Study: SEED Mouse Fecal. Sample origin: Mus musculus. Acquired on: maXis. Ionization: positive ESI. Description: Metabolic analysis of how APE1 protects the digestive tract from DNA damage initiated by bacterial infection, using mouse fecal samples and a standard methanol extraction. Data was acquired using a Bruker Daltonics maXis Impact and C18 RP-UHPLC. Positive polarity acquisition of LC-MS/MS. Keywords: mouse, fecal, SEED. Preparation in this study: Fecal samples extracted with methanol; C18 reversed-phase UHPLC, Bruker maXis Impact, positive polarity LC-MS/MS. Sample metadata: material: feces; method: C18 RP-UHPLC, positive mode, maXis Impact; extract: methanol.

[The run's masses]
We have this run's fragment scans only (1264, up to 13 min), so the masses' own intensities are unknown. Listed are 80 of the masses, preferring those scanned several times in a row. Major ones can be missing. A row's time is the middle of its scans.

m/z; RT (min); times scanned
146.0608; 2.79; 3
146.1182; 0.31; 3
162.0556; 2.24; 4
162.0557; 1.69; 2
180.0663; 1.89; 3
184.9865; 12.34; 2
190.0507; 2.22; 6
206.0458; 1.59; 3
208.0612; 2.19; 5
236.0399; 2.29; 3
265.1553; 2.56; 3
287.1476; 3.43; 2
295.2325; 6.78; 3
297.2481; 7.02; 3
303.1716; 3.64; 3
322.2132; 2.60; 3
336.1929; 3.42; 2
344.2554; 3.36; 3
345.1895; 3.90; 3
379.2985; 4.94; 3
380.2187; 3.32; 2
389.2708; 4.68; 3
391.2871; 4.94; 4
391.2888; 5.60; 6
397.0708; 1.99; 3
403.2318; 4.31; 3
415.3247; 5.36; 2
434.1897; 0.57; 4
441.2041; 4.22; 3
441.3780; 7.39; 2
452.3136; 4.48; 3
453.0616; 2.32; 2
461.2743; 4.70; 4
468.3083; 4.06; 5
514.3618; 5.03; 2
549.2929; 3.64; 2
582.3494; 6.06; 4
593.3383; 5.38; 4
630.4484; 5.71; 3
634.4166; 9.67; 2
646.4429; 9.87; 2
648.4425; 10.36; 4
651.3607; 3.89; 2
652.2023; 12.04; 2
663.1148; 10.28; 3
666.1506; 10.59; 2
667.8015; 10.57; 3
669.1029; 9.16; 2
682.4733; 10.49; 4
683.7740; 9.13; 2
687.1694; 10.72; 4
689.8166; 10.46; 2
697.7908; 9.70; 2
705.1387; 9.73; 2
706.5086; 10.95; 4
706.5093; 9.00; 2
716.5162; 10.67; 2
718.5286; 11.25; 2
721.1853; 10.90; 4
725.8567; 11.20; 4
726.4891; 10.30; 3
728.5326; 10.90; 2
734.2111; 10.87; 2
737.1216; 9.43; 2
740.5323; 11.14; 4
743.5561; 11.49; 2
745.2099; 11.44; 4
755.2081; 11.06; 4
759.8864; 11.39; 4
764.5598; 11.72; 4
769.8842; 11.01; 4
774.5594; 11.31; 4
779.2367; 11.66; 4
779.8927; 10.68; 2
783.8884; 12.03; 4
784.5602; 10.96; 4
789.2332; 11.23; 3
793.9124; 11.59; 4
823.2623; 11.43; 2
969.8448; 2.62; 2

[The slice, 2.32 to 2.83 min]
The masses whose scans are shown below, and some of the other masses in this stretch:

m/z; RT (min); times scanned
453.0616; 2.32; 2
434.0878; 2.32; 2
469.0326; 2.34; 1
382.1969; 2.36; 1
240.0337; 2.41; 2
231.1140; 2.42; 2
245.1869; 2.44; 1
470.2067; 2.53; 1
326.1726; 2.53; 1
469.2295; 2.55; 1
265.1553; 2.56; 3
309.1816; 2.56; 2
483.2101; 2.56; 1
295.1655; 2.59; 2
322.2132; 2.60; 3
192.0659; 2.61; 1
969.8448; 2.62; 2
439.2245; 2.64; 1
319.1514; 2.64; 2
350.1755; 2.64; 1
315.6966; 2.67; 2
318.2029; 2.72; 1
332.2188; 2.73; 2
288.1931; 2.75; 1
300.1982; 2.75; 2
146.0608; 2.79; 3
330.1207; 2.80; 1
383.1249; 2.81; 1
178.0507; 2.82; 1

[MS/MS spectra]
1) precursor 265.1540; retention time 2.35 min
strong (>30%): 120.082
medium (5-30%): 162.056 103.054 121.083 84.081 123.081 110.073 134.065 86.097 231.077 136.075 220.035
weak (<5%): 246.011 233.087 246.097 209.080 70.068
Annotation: Low-mass fragments fit 120.082 C8H10N+, 103.054 C8H7+, 86.097 C5H12N+, 84.081 C5H10N+.

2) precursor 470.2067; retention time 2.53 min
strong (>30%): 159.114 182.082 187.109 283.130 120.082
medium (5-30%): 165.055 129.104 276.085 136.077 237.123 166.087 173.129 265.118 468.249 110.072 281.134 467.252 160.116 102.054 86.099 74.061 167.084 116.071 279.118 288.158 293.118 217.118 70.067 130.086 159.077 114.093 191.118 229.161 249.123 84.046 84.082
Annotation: Low-mass fragments fit 159.114 C7H15N2O2+, 136.077 C8H10NO+, 129.104 C6H13N2O+, 120.082 C8H10N+, 110.072 C5H8N3+.

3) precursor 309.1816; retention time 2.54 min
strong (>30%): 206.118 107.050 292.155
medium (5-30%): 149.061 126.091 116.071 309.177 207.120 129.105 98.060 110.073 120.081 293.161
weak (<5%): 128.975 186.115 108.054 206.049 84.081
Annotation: The ion is C16H25N2O4+.
Chance of each structure for C16H24N2O4 [M+H]+: NCCCN(CCCC(=O)O)C(=O)CCc1ccc(O)cc1 (in silico) (15%); other (85%)

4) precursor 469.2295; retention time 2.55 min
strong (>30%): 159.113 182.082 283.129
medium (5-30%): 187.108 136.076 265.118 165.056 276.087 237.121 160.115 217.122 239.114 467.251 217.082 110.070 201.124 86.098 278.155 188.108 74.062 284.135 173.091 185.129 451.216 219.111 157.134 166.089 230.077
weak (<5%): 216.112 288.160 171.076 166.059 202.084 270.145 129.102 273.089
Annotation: Likely formula C21H32N4O8 ([M+H]+, ion C21H33N4O8+).
Chance of each structure for C21H32N4O8 [M+H]+: CC(C)C(NC(=O)C(N)CO)C(=O)NC(C(=O)NC(Cc1ccc(O)cc1)C(=O)O)C(C)O (in silico) (19%); other (81%)

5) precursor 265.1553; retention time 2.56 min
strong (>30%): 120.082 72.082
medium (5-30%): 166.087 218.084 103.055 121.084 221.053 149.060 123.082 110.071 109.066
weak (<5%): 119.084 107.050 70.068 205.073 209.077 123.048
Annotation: Likely formula C14H20N2O3 ([M+H]+, ion C14H21N2O3+).
Chance of each structure for C14H20N2O3 [M+H]+: Valylphenylalanine, CC(C)C(N)C(=O)NC(Cc1ccccc1)C(=O)O (10%); other (90%)

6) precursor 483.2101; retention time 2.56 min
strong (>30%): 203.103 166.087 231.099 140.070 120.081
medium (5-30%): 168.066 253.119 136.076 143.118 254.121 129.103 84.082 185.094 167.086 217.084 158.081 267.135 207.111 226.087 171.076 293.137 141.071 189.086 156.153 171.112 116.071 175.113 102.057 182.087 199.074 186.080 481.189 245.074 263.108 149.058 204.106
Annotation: Low-mass fragments fit 120.081 C8H10N+, 116.071 C5H10NO2+, 84.082 C5H10N+.

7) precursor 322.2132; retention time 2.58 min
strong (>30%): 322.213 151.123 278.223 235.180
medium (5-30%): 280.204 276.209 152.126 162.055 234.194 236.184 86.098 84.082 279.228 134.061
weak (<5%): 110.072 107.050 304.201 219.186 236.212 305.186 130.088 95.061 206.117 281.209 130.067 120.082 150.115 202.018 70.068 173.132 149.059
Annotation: Ion formula probably C17H28N3O3+. This scan alone may not settle the call.

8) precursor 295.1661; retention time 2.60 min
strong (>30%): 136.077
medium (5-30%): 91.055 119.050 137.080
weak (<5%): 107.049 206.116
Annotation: Putatively H-Tyr-Leu-OH (C15H22N2O4, [M+H]+): CC(C)CC(NC(=O)C(N)Cc1ccc(O)cc1)C(=O)O Alternative with the same formula: H-Tyr-Ile-OH (CCC(C)C(NC(=O)C(N)Cc1ccc(O)cc1)C(=O)O).

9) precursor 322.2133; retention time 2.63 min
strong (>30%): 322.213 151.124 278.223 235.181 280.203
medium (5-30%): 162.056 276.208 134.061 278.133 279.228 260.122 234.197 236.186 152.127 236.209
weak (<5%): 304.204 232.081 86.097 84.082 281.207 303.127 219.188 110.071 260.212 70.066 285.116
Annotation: Ion formula probably C17H28N3O3+. This scan alone may not settle the call.

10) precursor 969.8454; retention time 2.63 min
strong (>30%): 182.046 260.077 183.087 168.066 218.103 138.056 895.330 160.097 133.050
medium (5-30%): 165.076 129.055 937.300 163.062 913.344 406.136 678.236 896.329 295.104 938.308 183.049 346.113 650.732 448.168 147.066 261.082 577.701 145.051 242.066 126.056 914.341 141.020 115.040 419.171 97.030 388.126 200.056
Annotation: Low-mass fragments fit 141.020 C6H5O4+, 126.056 C6H8NO2+, 115.040 C5H7O3+, 97.030 C5H5O2+.

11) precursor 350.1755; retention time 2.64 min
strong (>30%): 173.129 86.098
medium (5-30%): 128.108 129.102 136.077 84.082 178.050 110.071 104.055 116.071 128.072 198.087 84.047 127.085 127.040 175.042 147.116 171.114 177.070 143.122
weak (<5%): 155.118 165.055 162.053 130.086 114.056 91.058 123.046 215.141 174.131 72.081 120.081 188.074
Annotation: Likely formula C14H27N3O5S ([M+H]+, ion C14H28N3O5S+).
Chance of each structure for C14H27N3O5S [M+H]+: Ser-Leu-Met, CSCCC(NC(=O)C(CC(C)C)NC(=O)C(N)CO)C(=O)O (6%); Ser-Ile-Met, CCC(C)C(NC(=O)C(N)CO)C(=O)NC(CCSC)C(=O)O (5%); other (89%)

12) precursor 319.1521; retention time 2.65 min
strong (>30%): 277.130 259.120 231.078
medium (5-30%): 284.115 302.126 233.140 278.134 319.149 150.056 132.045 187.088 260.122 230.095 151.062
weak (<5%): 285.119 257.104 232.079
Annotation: Ion formula probably C14H19N6O3+. This scan alone may not settle the call.

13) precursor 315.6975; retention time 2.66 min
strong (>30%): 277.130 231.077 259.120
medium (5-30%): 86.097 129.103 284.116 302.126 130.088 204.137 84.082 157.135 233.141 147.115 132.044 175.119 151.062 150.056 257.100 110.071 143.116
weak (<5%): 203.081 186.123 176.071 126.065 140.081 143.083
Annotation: Low-mass fragments fit 86.097 C5H12N+, 84.082 C5H10N+.

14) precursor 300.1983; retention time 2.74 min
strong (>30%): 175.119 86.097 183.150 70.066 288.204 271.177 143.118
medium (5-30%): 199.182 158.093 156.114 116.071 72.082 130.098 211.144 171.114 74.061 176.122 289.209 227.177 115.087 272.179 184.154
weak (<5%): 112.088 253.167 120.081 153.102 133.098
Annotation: Low-mass fragments fit 116.071 C5H10NO2+, 86.097 C5H12N+, 74.061 C3H8NO+, 70.066 C4H8N+.

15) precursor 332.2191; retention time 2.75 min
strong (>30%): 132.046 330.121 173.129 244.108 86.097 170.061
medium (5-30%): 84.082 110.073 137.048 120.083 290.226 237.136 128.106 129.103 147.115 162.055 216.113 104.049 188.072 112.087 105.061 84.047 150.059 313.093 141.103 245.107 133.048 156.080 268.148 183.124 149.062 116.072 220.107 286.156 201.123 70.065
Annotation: Ion formula probably C15H30N3O5+.

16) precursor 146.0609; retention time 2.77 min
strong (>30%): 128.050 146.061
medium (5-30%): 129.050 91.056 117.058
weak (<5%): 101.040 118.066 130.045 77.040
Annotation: The ion is C9H8NO+.

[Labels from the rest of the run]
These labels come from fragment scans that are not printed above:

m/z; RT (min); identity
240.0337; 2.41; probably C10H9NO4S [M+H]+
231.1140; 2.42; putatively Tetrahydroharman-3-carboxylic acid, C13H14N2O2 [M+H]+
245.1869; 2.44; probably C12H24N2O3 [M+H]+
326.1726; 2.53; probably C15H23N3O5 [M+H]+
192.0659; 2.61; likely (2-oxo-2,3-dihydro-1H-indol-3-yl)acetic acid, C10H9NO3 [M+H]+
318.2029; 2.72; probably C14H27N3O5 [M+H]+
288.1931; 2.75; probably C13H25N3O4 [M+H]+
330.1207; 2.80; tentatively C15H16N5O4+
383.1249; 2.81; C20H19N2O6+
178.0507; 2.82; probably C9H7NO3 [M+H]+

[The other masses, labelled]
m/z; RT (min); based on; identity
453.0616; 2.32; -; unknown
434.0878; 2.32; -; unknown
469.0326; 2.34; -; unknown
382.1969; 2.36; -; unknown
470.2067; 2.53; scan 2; unknown
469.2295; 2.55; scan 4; probably C21H32N4O8 [M+H]+
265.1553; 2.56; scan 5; probably C14H20N2O3 [M+H]+
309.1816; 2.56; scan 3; C16H25N2O4+
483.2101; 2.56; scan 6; unknown
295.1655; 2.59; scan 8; putatively H-Tyr-Leu-OH or an isomer, C15H22N2O4 [M+H]+
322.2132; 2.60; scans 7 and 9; tentatively C17H28N3O3+
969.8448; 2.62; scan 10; unknown
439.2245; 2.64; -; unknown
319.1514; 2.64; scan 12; tentatively C14H19N6O3+
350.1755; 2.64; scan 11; probably C14H27N3O5S [M+H]+
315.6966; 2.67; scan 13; unknown
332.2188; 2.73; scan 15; tentatively C15H30N3O5+
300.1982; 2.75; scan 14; unknown
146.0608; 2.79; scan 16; C9H8NO+